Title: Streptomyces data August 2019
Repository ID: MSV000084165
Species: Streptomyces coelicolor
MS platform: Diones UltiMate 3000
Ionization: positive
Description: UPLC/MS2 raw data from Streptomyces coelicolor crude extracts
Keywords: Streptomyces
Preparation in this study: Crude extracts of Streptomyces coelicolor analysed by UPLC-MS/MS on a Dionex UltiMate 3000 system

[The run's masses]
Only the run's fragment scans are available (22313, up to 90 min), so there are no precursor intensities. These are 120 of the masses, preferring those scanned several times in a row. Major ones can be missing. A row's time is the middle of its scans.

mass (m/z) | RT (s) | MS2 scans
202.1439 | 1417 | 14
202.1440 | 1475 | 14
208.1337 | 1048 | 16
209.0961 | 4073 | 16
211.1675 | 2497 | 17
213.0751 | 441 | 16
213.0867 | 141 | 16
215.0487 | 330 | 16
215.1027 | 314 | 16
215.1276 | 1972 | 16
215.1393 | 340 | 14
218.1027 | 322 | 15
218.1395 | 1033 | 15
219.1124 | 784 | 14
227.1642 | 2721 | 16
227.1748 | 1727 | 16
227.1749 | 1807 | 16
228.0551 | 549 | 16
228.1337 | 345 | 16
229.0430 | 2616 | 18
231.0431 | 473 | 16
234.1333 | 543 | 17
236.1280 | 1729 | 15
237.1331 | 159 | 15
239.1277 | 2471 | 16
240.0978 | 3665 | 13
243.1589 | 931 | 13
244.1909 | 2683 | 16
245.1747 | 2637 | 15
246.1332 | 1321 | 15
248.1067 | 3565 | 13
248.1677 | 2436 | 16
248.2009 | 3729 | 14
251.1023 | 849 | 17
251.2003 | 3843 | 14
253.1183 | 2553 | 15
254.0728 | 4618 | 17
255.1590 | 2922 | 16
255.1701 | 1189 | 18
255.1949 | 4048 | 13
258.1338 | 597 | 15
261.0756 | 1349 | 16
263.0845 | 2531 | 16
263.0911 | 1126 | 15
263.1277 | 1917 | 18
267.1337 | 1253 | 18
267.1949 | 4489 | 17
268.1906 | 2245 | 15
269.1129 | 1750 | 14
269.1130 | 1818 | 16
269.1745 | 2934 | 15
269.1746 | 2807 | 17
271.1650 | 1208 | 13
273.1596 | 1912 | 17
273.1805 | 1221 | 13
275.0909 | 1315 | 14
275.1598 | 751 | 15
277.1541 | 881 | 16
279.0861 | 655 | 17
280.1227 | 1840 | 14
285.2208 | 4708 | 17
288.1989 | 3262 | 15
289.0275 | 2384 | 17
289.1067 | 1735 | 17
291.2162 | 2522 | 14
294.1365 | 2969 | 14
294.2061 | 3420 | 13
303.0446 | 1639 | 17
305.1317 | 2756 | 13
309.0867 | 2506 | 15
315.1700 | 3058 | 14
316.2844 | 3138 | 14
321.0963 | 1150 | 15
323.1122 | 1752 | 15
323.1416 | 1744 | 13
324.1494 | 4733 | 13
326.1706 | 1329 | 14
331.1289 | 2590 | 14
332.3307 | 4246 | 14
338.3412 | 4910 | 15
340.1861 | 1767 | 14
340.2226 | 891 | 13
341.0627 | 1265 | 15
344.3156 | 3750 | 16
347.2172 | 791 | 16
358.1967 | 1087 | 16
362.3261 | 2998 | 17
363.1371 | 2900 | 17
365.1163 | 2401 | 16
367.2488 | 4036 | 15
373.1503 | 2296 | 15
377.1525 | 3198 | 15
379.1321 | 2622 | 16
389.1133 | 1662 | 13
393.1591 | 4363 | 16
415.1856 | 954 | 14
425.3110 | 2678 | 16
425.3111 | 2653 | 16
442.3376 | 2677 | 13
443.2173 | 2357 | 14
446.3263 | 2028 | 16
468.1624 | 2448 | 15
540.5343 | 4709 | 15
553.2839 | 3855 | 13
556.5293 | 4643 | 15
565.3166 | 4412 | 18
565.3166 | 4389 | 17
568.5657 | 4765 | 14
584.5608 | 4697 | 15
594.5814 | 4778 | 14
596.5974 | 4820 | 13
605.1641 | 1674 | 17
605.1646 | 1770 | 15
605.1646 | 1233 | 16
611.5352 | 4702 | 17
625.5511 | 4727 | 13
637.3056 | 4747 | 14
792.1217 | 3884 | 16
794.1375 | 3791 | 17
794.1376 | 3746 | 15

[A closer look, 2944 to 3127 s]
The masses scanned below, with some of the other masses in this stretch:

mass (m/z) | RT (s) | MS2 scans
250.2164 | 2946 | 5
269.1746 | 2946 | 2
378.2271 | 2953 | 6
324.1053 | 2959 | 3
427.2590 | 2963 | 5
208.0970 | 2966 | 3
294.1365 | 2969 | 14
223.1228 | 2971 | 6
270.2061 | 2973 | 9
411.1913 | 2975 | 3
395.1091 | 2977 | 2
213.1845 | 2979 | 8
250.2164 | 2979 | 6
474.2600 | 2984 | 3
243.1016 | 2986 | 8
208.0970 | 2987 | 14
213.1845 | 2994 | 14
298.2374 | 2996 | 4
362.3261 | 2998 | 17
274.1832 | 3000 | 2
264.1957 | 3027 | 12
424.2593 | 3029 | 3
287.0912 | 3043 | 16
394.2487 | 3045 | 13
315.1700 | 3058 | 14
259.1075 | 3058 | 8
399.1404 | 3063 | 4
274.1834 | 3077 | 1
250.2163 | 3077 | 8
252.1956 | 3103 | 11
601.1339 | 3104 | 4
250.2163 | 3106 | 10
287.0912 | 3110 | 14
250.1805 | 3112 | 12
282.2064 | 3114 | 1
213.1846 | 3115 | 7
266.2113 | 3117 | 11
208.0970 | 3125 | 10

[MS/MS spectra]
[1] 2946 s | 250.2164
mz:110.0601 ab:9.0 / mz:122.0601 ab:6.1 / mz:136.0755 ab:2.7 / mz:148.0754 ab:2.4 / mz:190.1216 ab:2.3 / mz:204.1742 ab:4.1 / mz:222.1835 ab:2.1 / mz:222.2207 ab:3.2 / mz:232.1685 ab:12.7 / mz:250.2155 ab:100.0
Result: Best ion formula, uncertain: C16H28NO+.
Annotated peaks:
250.2155 C16H28NO+ precursor
222.2207 C15H28N+ (loss of CO)
222.1835 C14H24NO+ (loss of C2H4)
204.1742 C14H22N+ (loss of C2H6O)
136.0755 C8H10NO+ (loss of C8H18)
122.0601 C7H8NO+ (loss of C9H20)
110.0601 C6H8NO+ (loss of C10H20)

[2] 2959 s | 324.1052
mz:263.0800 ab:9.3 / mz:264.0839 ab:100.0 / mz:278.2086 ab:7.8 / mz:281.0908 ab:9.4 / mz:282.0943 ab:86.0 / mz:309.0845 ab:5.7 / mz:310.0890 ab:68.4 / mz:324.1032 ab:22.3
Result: Best ion formula, uncertain: C18H15N2O4+. The selected precursor is its M+1 isotope peak.

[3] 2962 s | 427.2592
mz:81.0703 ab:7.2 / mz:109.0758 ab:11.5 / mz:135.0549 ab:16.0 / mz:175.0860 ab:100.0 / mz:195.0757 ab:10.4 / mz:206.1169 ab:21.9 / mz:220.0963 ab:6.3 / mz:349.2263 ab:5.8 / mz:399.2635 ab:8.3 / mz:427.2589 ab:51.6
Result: Ion C25H35N2O4+, likely [M+H]+ of C25H34N2O4; structure open.
Annotated peaks:
427.2589 C25H35N2O4+ precursor
399.2635 C24H35N2O3+ (loss of CO)
349.2263 C23H29N2O+ (loss of C2H6O3)
220.0963 C12H14NO3+
206.1169 C12H16NO2+
195.0757 C9H11N2O3+
175.0860 C10H11N2O+
135.0549 C7H7N2O+
109.0758 C6H9N2+
81.0703 C6H9+
Possible structures for C25H34N2O4 [M+H]+ (probability):
CCCCCCCCCCCC1=C(O)C(=O)C=C(Nc2ccc(NC(C)=O)cc2)C1=O 23%
something else 77%

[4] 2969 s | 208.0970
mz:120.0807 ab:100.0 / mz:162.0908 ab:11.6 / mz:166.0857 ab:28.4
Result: N-acetylphenylalanine, C11H13NO3, [M+H]+, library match (level 2). SMILES C(c1ccccc1)C(NC(C)=O)C(=O)O No standard was run, so an isomer is possible. Class: Carboxylic acids and derivatives.
Annotated peaks:
166.0857 C9H12NO2+ (loss of C2H2O)
162.0908 C10H12NO+ (loss of CH2O2)
120.0807 C8H10N+ phenylalanine immonium

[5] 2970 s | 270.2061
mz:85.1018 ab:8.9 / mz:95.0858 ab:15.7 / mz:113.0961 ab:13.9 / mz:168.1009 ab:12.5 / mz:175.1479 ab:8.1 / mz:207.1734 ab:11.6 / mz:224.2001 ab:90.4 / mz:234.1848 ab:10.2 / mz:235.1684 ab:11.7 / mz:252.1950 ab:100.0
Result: Ion C15H28NO3+, likely [M+H]+ of C15H27NO3; structure open.
Annotated peaks:
252.1950 C15H26NO2+ (loss of H2O)
235.1684 C15H23O2+ (loss of H2O + NH3)
234.1848 C15H24NO+ (loss of 2 H2O)
224.2001 C14H26NO+ (loss of CH2O2)
207.1734 C14H23O+ (loss of CH5NO2)
175.1479 C13H19+
168.1009 C9H14NO2+ (loss of C6H14O)
113.0961 C7H13O+ (loss of C8H15NO2)
95.0858 C7H11+ (loss of C8H17NO3)
85.1018 C6H13+ (loss of C9H15NO3)

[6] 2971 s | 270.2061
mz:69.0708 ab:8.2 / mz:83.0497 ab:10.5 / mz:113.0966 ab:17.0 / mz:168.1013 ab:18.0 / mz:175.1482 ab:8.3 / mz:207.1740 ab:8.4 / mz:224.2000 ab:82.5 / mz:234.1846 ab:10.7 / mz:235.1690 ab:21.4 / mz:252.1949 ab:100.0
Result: Ion C15H28NO3+, likely [M+H]+ of C15H27NO3; structure open.
Annotated peaks:
252.1949 C15H26NO2+ (loss of H2O)
235.1690 C15H23O2+ (loss of H2O + NH3)
234.1846 C15H24NO+ (loss of 2 H2O)
224.2000 C14H26NO+ (loss of CH2O2)
207.1740 C14H23O+ (loss of CH5NO2)
175.1482 C13H19+
168.1013 C9H14NO2+ (loss of C6H14O)
113.0966 C7H13O+ (loss of C8H15NO2)
83.0497 C5H7O+ (loss of C10H21NO2)

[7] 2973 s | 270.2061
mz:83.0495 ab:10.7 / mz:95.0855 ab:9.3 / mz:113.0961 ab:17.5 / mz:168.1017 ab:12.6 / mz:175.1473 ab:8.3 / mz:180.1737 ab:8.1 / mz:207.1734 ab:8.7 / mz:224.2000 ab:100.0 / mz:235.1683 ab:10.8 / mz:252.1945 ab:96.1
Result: Ion C15H28NO3+, likely [M+H]+ of C15H27NO3; structure open.
Annotated peaks:
252.1945 C15H26NO2+ (loss of H2O)
235.1683 C15H23O2+ (loss of H2O + NH3)
224.2000 C14H26NO+ (loss of CH2O2)
207.1734 C14H23O+ (loss of CH5NO2)
180.1737 C12H22N+ (loss of C3H6O3)
175.1473 C13H19+
168.1017 C9H14NO2+ (loss of C6H14O)
113.0961 C7H13O+ (loss of C8H15NO2)
95.0855 C7H11+ (loss of C8H17NO3)
83.0495 C5H7O+ (loss of C10H21NO2)

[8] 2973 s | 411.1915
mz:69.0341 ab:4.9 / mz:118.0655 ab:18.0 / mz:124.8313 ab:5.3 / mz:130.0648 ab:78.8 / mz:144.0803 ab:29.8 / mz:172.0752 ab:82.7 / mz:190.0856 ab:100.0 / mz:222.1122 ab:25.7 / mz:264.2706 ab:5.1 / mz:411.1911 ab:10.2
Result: Composition C23H27N2O5+; not identified further.
Annotated peaks:
411.1911 C23H27N2O5+ precursor
222.1122 C12H16NO3+ (loss of C11H11NO2)
190.0856 C11H12NO2+
172.0752 C11H10NO+
144.0803 C10H10N+
130.0648 C9H8N+
118.0655 C8H8N+
69.0341 C4H5O+

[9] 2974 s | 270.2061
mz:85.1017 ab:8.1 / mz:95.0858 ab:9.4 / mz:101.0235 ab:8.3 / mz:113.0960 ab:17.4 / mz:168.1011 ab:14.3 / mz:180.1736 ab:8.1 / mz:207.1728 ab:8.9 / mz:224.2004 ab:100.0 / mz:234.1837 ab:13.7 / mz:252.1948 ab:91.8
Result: Ion C15H28NO3+, likely [M+H]+ of C15H27NO3; structure open.
Annotated peaks:
252.1948 C15H26NO2+ (loss of H2O)
234.1837 C15H24NO+ (loss of 2 H2O)
224.2004 C14H26NO+ (loss of CH2O2)
207.1728 C14H23O+ (loss of CH5NO2)
180.1736 C12H22N+ (loss of C3H6O3)
168.1011 C9H14NO2+ (loss of C6H14O)
113.0960 C7H13O+ (loss of C8H15NO2)
101.0235 C4H5O3+ (loss of C11H23N)
95.0858 C7H11+ (loss of C8H17NO3)
85.1017 C6H13+ (loss of C9H15NO3)

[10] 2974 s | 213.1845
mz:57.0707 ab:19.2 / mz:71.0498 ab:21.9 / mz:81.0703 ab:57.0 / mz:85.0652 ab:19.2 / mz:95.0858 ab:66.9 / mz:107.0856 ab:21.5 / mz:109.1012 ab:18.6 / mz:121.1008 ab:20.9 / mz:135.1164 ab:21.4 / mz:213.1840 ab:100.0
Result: Formula only (level 4): ion C13H25O2+; adduct uncertain.
Annotated peaks:
213.1840 C13H25O2+ precursor
135.1164 C10H15+
109.1012 C8H13+ (loss of C5H12O2)
107.0856 C8H11+
95.0858 C7H11+ (loss of C6H14O2)
85.0652 C5H9O+ (loss of C8H16O)
81.0703 C6H9+ (loss of C7H16O2)
71.0498 C4H7O+ (loss of C9H18O)
57.0707 C4H9+ (loss of C9H16O2)

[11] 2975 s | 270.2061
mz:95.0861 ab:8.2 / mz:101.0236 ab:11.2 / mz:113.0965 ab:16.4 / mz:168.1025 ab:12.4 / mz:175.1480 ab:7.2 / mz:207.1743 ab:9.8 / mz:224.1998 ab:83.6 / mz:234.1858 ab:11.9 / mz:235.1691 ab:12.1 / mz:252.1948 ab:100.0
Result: Ion C15H28NO3+, likely [M+H]+ of C15H27NO3; structure open.
Annotated peaks:
252.1948 C15H26NO2+ (loss of H2O)
235.1691 C15H23O2+ (loss of H2O + NH3)
234.1858 C15H24NO+ (loss of 2 H2O)
224.1998 C14H26NO+ (loss of CH2O2)
207.1743 C14H23O+ (loss of CH5NO2)
175.1480 C13H19+
168.1025 C9H14NO2+ (loss of C6H14O)
113.0965 C7H13O+ (loss of C8H15NO2)
101.0236 C4H5O3+ (loss of C11H23N)
95.0861 C7H11+ (loss of C8H17NO3)

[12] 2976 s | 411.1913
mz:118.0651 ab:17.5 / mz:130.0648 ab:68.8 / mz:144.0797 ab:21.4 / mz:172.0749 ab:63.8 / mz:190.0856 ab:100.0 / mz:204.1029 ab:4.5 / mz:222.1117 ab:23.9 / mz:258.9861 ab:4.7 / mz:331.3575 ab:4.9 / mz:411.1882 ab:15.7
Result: Composition C23H27N2O5+; not identified further.
Annotated peaks:
411.1882 C23H27N2O5+ precursor
222.1117 C12H16NO3+ (loss of C11H11NO2)
190.0856 C11H12NO2+
172.0749 C11H10NO+
144.0797 C10H10N+
130.0648 C9H8N+
118.0651 C8H8N+

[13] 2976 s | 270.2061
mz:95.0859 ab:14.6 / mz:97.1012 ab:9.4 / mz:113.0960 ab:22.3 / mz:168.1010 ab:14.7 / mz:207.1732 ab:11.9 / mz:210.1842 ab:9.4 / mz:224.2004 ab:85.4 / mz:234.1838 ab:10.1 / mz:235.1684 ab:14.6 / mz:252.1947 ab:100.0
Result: Ion C15H28NO3+, likely [M+H]+ of C15H27NO3; structure open.
Annotated peaks:
252.1947 C15H26NO2+ (loss of H2O)
235.1684 C15H23O2+ (loss of H2O + NH3)
234.1838 C15H24NO+ (loss of 2 H2O)
224.2004 C14H26NO+ (loss of CH2O2)
210.1842 C13H24NO+ (loss of C2H4O2)
207.1732 C14H23O+ (loss of CH5NO2)
168.1010 C9H14NO2+ (loss of C6H14O)
113.0960 C7H13O+ (loss of C8H15NO2)
97.1012 C7H13+ (loss of C8H15NO3)
95.0859 C7H11+ (loss of C8H17NO3)

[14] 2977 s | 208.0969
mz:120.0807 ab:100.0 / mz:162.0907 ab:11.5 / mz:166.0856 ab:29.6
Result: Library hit: N-acetylphenylalanine; C11H13NO3; [M+H]+; C(=O)(O)C(Cc1ccccc1)NC(C)=O. Regioisomers cannot be ruled out by MS2. Compound class: Organic acids and derivatives > Carboxylic acids and derivatives.
Annotated peaks:
166.0856 C9H12NO2+ (loss of C2H2O)
162.0907 C10H12NO+ (loss of CH2O2)
120.0807 C8H10N+ phenylalanine immonium

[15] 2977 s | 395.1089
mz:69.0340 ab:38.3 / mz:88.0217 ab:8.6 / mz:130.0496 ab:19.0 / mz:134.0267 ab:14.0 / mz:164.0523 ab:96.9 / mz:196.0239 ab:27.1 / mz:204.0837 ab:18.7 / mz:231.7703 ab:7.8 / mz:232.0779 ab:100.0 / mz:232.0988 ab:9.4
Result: Best ion formula, uncertain: C18H23N2O4S2+.
Annotated peaks:
232.0988 C10H18NO3S+ (loss of C8H5NOS)
232.0779 C13H14NOS+ (loss of C5H9NO3S)
204.0837 C12H14NS+ (loss of C6H9NO4S)
196.0239 C9H10NS2+ (loss of C9H13NO4)
164.0523 C9H10NS+
134.0267 C4H8NO2S+
130.0496 C5H8NO3+
88.0217 C3H6NS+
69.0340 C4H5O+

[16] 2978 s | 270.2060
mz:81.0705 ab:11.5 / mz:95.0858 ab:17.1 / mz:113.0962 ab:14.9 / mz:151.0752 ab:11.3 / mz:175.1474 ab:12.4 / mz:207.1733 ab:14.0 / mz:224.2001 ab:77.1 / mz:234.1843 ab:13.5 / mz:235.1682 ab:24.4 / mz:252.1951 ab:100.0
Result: Ion C15H28NO3+, likely [M+H]+ of C15H27NO3; structure open.
Annotated peaks:
252.1951 C15H26NO2+ (loss of H2O)
235.1682 C15H23O2+ (loss of H2O + NH3)
234.1843 C15H24NO+ (loss of 2 H2O)
224.2001 C14H26NO+ (loss of CH2O2)
207.1733 C14H23O+ (loss of CH5NO2)
175.1474 C13H19+
113.0962 C7H13O+ (loss of C8H15NO2)
95.0858 C7H11+ (loss of C8H17NO3)
81.0705 C6H9+ (loss of C9H19NO3)

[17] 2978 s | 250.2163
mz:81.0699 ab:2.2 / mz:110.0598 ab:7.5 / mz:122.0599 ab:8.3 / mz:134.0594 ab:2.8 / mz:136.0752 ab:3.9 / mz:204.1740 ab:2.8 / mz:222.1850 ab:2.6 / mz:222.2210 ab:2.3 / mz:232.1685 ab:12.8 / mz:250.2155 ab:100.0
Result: Best ion formula, uncertain: C16H28NO+.
Annotated peaks:
250.2155 C16H28NO+ precursor
222.2210 C15H28N+ (loss of CO)
222.1850 C14H24NO+ (loss of C2H4)
204.1740 C14H22N+ (loss of C2H6O)
136.0752 C8H10NO+ (loss of C8H18)
122.0599 C7H8NO+ (loss of C9H20)
110.0598 C6H8NO+ (loss of C10H20)
81.0699 C6H9+ (loss of C10H19NO)

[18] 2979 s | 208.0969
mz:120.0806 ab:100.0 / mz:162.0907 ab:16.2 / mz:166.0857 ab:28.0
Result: C11H13NO3, seen as [M+H]+. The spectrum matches N-acetylphenylalanine, CC(=O)NC(Cc1ccccc1)C(=O)O (MSI level 2). Compound class: Organic acids and derivatives > Carboxylic acids and derivatives.
Annotated peaks:
166.0857 C9H12NO2+ (loss of C2H2O)
162.0907 C10H12NO+ (loss of CH2O2)
120.0806 C8H10N+ phenylalanine immonium

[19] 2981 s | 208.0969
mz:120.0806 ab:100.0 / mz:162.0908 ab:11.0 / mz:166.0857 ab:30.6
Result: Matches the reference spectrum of N-acetylphenylalanine. Formula C11H13NO3, ion [M+H]+, structure CC(=O)NC(Cc1ccccc1)C(=O)O. Class: Organic acids and derivatives / Carboxylic acids and derivatives.
Annotated peaks:
166.0857 C9H12NO2+ (loss of C2H2O)
162.0908 C10H12NO+ (loss of CH2O2)
120.0806 C8H10N+ phenylalanine immonium

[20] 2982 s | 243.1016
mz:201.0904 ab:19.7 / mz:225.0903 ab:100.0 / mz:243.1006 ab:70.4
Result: Ion C15H15O3+, likely [M+H]+ of C15H14O3; structure open.
Annotated peaks:
243.1006 C15H15O3+ precursor
225.0903 C15H13O2+ (loss of H2O)
201.0904 C13H13O2+ (loss of C2H2O)
Possible structures for C15H14O3 [M+H]+ (probability):
alpha-Lapachone, CC1(C)CCC2=C(O1)C(=O)c1ccccc1C2=O 11%
3,3-dimethyl-2,4-dihydrobenzo[g]chromene-5,10-dione, CC1(C)COC2=C(C1)C(=O)c1ccccc1C2=O 4%
something else 85%

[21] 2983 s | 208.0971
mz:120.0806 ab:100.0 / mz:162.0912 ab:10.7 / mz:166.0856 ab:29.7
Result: Level 2: N-acetylphenylalanine | C11H13NO3 | [M+H]+ | CC(=O)NC(Cc1ccccc1)C(=O)O.
Annotated peaks:
166.0856 C9H12NO2+ (loss of C2H2O)
162.0912 C10H12NO+ (loss of CH2O2)
120.0806 C8H10N+ phenylalanine immonium

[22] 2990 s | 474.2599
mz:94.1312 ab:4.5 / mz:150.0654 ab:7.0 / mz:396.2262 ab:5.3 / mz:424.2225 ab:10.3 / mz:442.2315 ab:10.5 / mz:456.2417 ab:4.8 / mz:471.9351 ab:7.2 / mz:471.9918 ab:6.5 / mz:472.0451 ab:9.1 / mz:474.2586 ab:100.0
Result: Best ion formula, uncertain: C25H36N3O6+.

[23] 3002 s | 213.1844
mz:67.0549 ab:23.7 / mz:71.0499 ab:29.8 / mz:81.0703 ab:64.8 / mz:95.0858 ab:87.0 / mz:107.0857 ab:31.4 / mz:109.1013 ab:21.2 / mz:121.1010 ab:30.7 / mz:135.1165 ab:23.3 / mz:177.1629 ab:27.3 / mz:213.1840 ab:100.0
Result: Mass differences fit 2 H2O to 177.1629. Small ions: 109.1013 C8H13+, 95.0858 C7H11+, 81.0703 C6H9+, 71.0499 C4H7O+, 67.0549 C5H7+. Formula: undetermined. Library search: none.

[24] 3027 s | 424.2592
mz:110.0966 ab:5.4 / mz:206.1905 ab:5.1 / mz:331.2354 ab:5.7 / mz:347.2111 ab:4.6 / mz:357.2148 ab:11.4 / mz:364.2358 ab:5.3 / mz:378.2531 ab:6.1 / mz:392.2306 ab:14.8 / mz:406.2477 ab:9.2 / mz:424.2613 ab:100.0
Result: Ion C25H34N3O3+, likely [M+H]+ of C25H33N3O3; structure open.
Annotated peaks:
424.2613 C25H34N3O3+ precursor
406.2477 C25H32N3O2+ (loss of H2O)
392.2306 C24H30N3O2+ (loss of CH4O)
378.2531 C24H32N3O+ (loss of CH2O2)
364.2358 C23H30N3O+ (loss of C2H4O2)
357.2148 C21H29N2O3+ (loss of C4H5N)
347.2111 C23H27N2O+ (loss of C2H7NO2)
331.2354 C20H31N2O2+ (loss of C5H3NO)
206.1905 C14H24N+
110.0966 C7H12N+
Possible structures for C25H33N3O3 [M+H]+ (probability):
COC1=CC(c2ccc[nH]2)=NC1=Cc1ccc(CCCCCCCCCCC(=O)O)[nH]1 51%
something else 49%

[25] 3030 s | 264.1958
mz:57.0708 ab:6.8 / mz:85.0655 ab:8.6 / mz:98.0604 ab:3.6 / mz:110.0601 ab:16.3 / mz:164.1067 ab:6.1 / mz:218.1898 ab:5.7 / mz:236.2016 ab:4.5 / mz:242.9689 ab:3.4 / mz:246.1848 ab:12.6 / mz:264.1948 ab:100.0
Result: Ion C16H26NO2+, likely [M+H]+ of C16H25NO2; structure open.
Annotated peaks:
264.1948 C16H26NO2+ precursor
246.1848 C16H24NO+ (loss of H2O)
236.2016 C15H26NO+ (loss of CO)
218.1898 C15H24N+ (loss of CH2O2)
164.1067 C10H14NO+ (loss of C6H12O)
110.0601 C6H8NO+ (loss of C10H18O)
98.0604 C5H8NO+ (loss of C11H18O)
85.0655 C5H9O+ (loss of C11H17NO)
57.0708 C4H9+
Possible structures for C16H25NO2 [M+H]+ (probability):
CC(=CC(=O)CC(C)C)CCCC1=CCN(C)C1=O (in silico) 14%
3-undec-10-enoyl-3,4-dihydro-1H-pyridin-2-one, C=CCCCCCCCCC(=O)C1CC=CNC1=O 4%
something else 82%

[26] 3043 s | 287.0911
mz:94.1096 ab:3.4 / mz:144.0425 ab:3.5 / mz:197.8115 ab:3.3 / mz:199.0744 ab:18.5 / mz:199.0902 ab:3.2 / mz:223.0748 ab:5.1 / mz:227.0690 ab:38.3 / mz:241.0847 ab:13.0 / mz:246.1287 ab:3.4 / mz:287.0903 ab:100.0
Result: Ion C16H15O5+, likely [M+H]+ of C16H14O5; structure open.
Annotated peaks:
287.0903 C16H15O5+ precursor
241.0847 C15H13O3+ (loss of CH2O2)
227.0690 C14H11O3+ (loss of C2H4O2)
223.0748 C15H11O2+ (loss of CH2O2 + H2O)
199.0744 C13H11O2+ (loss of C3H4O3)
Possible structures for C16H14O5 [M+H]+ (probability):
DNPA, CC1=C2C(=O)c3c(O)cccc3C=C2CC(CC(=O)O)O1 43%
CC1OC(CC(=O)O)CC2=C1C(=O)c1ccccc1C2=O 3%
something else 54%

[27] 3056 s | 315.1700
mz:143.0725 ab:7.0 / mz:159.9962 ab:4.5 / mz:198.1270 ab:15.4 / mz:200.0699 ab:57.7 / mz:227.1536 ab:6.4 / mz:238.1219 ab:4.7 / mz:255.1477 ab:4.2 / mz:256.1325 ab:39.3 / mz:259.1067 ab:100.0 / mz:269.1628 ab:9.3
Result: Ion C18H23N2O3+, likely [M+H]+ of C18H22N2O3; structure open.
Annotated peaks:
269.1628 C17H21N2O+ (loss of CH2O2)
259.1067 C14H15N2O3+ (loss of C4H8)
256.1325 C16H18NO2+ (loss of C2H5NO)
255.1477 C16H19N2O+ (loss of C2H4O2)
238.1219 C16H16NO+ (loss of C2H7NO2)
227.1536 C15H19N2+ (loss of C3H4O3)
200.0699 C12H10NO2+ (loss of C6H13NO)
198.1270 C14H16N+ (loss of C4H7NO3)
Possible structures for C18H22N2O3 [M+H]+ (probability):
CC(=O)NC(Cc1c[nH]c2c(CC=C(C)C)cccc12)C(=O)O (in silico) 6%
CC(=O)NC(Cc1c[nH]c2cc(CC=C(C)C)ccc12)C(=O)O 5%
something else 89%

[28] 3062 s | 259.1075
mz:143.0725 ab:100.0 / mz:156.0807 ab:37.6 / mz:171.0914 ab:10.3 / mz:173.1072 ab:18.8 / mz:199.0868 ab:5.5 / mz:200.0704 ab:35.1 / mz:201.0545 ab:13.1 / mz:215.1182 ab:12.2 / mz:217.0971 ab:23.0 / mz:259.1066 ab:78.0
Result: Composition C14H15N2O3+; not identified further. Class: Carboxylic acids and derivatives.
Annotated peaks:
259.1066 C14H15N2O3+ precursor
217.0971 C12H13N2O2+ (loss of C2H2O)
215.1182 C13H15N2O+ (loss of CO2)
201.0545 C12H9O3+ (loss of C2H6N2)
200.0704 C12H10NO2+ (loss of C2H5NO)
199.0868 C12H11N2O+ (loss of C2H4O2)
173.1072 C11H13N2+ (loss of C3H2O3)
171.0914 C11H11N2+ (loss of C3H4O3)
156.0807 C11H10N+ (loss of C3H5NO3)
143.0725 C10H9N+•

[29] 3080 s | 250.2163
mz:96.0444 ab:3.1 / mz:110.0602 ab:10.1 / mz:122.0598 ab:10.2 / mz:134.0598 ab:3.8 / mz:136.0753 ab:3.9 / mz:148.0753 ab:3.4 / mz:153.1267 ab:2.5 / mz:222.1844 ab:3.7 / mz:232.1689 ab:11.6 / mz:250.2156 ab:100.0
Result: Best ion formula, uncertain: C16H28NO+.
Annotated peaks:
250.2156 C16H28NO+ precursor
222.1844 C14H24NO+ (loss of C2H4)
153.1267 C10H17O+ (loss of C6H11N)
136.0753 C8H10NO+ (loss of C8H18)
122.0598 C7H8NO+ (loss of C9H20)
110.0602 C6H8NO+ (loss of C10H20)
96.0444 C5H6NO+ (loss of C11H22)

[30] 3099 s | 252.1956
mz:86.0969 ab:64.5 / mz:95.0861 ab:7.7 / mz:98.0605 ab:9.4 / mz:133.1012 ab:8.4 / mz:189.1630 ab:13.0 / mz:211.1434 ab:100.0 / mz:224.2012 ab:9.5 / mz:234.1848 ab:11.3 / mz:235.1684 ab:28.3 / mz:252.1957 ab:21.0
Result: Composition C15H26NO2+; not identified further.
Annotated peaks:
252.1957 C15H26NO2+ precursor
235.1684 C15H23O2+ (loss of NH3)
234.1848 C15H24NO+ (loss of H2O)
224.2012 C14H26NO+ (loss of CO)
189.1630 C14H21+ (loss of CH5NO2)
133.1012 C10H13+ (loss of C5H13NO2)
98.0605 C5H8NO+ (loss of C10H18O)
95.0861 C7H11+ (loss of C8H15NO2)
86.0969 C5H12N+ (loss of C10H14O2)

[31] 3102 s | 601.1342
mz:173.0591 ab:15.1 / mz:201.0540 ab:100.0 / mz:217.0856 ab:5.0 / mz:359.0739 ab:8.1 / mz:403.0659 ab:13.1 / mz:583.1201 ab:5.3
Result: Ion C32H25O12+, likely [M+H]+ of C32H24O12; structure open.
Annotated peaks:
583.1201 C32H23O11+ (loss of H2O)
403.0659 C19H15O10+ (loss of C13H10O2)
359.0739 C18H15O8+
217.0856 C13H13O3+
201.0540 C12H9O3+
173.0591 C11H9O2+

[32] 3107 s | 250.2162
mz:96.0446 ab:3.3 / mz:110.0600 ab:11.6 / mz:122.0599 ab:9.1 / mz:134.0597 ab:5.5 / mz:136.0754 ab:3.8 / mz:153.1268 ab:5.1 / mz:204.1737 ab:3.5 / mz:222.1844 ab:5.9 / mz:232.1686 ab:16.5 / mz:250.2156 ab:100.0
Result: Best ion formula, uncertain: C16H28NO+.
Annotated peaks:
250.2156 C16H28NO+ precursor
222.1844 C14H24NO+ (loss of C2H4)
204.1737 C14H22N+ (loss of C2H6O)
153.1268 C10H17O+ (loss of C6H11N)
136.0754 C8H10NO+ (loss of C8H18)
122.0599 C7H8NO+ (loss of C9H20)
110.0600 C6H8NO+ (loss of C10H20)
96.0446 C5H6NO+ (loss of C11H22)

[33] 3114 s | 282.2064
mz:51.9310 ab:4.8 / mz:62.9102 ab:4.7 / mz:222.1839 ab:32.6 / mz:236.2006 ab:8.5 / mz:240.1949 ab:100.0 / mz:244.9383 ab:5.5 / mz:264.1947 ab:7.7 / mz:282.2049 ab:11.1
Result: Composition C16H28NO3+; not identified further.
Annotated peaks:
282.2049 C16H28NO3+ precursor
264.1947 C16H26NO2+ (loss of H2O)
240.1949 C14H26NO2+ (loss of C2H2O)
236.2006 C15H26NO+ (loss of CH2O2)
222.1839 C14H24NO+ (loss of C2H4O2)

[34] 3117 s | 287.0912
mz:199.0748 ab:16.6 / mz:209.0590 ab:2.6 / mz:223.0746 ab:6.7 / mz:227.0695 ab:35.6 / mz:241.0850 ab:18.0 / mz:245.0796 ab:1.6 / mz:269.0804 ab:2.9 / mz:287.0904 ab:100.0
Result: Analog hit: Oxyresveratrol | Oc1cc(O)cc(C=Cc2ccc(O)cc2O)c1 | [M+H]+ | delta +42.0106 | +C2H2O. Likely C16H14O5, observed as [M+H]+. Suggests an acetyl group added. Treat the relationship as a lead only.
Annotated peaks:
287.0904 C16H15O5+ precursor
269.0804 C16H13O4+ (loss of H2O)
245.0796 C14H13O4+ (loss of C2H2O)
241.0850 C15H13O3+ (loss of CH2O2)
227.0695 C14H11O3+ (loss of C2H4O2)
223.0746 C15H11O2+ (loss of CH2O2 + H2O)
209.0590 C14H9O2+ (loss of C2H6O3)
199.0748 C13H11O2+ (loss of C3H4O3)

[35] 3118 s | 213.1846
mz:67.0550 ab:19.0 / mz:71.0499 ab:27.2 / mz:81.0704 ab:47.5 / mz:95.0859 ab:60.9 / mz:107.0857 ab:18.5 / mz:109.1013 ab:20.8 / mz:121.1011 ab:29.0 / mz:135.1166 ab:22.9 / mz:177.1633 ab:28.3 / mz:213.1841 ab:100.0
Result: Composition C13H25O2+; not identified further.
Annotated peaks:
213.1841 C13H25O2+ precursor
177.1633 C13H21+ (loss of 2 H2O)
135.1166 C10H15+
109.1013 C8H13+ (loss of C5H12O2)
107.0857 C8H11+
95.0859 C7H11+ (loss of C6H14O2)
81.0704 C6H9+ (loss of C7H16O2)
71.0499 C4H7O+ (loss of C9H18O)
67.0550 C5H7+ (loss of C8H18O2)

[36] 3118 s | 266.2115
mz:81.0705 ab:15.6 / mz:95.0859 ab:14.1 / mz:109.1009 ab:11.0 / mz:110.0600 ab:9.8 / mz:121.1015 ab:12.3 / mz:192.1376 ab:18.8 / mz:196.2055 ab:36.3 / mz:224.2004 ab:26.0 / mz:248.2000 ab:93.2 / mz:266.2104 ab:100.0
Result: Composition C16H28NO2+; not identified further.
Annotated peaks:
266.2104 C16H28NO2+ precursor
248.2000 C16H26NO+ (loss of H2O)
224.2004 C14H26NO+ (loss of C2H2O)
196.2055 C13H26N+ (loss of C3H2O2)
192.1376 C12H18NO+ (loss of C4H10O)
121.1015 C9H13+ (loss of C7H15NO2)
110.0600 C6H8NO+ (loss of C10H20O)
109.1009 C8H13+ (loss of C8H15NO2)
95.0859 C7H11+ (loss of C9H17NO2)
81.0705 C6H9+ (loss of C10H19NO2)

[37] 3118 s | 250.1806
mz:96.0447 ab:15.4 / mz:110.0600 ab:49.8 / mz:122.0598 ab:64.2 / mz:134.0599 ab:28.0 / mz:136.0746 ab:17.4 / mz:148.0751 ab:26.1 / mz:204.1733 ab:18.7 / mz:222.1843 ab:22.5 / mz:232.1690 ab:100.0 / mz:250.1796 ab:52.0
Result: Ion C15H24NO2+, likely [M+H]+ of C15H23NO2; structure open.
Annotated peaks:
250.1796 C15H24NO2+ precursor
232.1690 C15H22NO+ (loss of H2O)
222.1843 C14H24NO+ (loss of CO)
204.1733 C14H22N+ (loss of CH2O2)
148.0751 C9H10NO+ (loss of C6H14O)
136.0746 C8H10NO+ (loss of C7H14O)
134.0599 C8H8NO+ (loss of C7H16O)
122.0598 C7H8NO+ (loss of C8H16O)
110.0600 C6H8NO+ (loss of C9H16O)
96.0447 C5H6NO+ (loss of C10H18O)

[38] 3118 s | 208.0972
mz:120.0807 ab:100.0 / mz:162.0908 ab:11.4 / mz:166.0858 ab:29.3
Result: [M+H]+, C11H13NO3, CC(=O)NC(Cc1ccccc1)C(=O)O, N-acetylphenylalanine [level 2]. Compound class: Organic acids and derivatives > Carboxylic acids and derivatives.
Annotated peaks:
166.0858 C9H12NO2+ (loss of C2H2O)
162.0908 C10H12NO+ (loss of CH2O2)
120.0807 C8H10N+ phenylalanine immonium

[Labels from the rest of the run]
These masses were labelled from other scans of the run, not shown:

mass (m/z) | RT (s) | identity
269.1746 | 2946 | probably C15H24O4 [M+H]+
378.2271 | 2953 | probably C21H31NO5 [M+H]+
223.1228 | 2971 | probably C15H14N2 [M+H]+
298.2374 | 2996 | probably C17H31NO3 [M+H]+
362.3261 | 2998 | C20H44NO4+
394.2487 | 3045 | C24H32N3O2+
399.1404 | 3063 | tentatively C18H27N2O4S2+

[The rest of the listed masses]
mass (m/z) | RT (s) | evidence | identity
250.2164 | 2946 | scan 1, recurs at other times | tentatively C16H28NO+ (perhaps background, or a peak's tail)
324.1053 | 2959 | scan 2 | perhaps an isotope peak of C18H15N2O4+
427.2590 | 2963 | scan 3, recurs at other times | probably C25H34N2O4 [M+H]+ (perhaps background, or a peak's tail)
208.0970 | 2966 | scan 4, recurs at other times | putatively N-acetylphenylalanine, C11H13NO3 [M+H]+ (perhaps background, or a peak's tail)
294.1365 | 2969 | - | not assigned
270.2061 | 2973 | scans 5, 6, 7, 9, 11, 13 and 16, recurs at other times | probably C15H27NO3 [M+H]+ (perhaps background, or a peak's tail)
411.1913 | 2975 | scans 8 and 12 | C23H27N2O5+
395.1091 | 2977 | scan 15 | tentatively C18H23N2O4S2+
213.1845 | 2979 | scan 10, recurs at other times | C13H25O2+ (perhaps background, or a peak's tail)
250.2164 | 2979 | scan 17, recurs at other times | tentatively C16H28NO+ (perhaps background, or a peak's tail)
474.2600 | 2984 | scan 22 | tentatively C25H36N3O6+
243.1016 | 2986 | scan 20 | probably C15H14O3 [M+H]+
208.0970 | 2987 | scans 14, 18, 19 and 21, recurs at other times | putatively N-acetylphenylalanine, C11H13NO3 [M+H]+ (perhaps background, or a peak's tail)
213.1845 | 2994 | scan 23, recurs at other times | not assigned (perhaps background, or a peak's tail)
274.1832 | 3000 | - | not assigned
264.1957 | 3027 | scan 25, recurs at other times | probably C16H25NO2 [M+H]+ (perhaps background, or a peak's tail)
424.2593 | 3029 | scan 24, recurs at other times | probably C25H33N3O3 [M+H]+ (perhaps background, or a peak's tail)
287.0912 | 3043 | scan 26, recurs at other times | probably C16H14O5 [M+H]+ (perhaps background, or a peak's tail)
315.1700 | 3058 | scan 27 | probably C18H22N2O3 [M+H]+
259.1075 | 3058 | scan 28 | C14H15N2O3+
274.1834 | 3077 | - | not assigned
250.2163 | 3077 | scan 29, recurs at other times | tentatively C16H28NO+ (perhaps background, or a peak's tail)
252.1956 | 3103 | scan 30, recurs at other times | C15H26NO2+ (perhaps background, or a peak's tail)
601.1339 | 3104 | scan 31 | probably C32H24O12 [M+H]+
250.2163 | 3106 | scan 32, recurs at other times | tentatively C16H28NO+ (perhaps background, or a peak's tail)
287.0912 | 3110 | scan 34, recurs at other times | probably C16H14O5 [M+H]+ (perhaps background, or a peak's tail)
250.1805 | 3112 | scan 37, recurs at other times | probably C15H23NO2 [M+H]+ (perhaps background, or a peak's tail)
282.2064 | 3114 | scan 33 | C16H28NO3+
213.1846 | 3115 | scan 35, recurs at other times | C13H25O2+ (perhaps background, or a peak's tail)
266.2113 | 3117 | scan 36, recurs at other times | C16H28NO2+ (perhaps background, or a peak's tail)
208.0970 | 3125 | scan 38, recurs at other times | putatively N-acetylphenylalanine, C11H13NO3 [M+H]+ (perhaps background, or a peak's tail)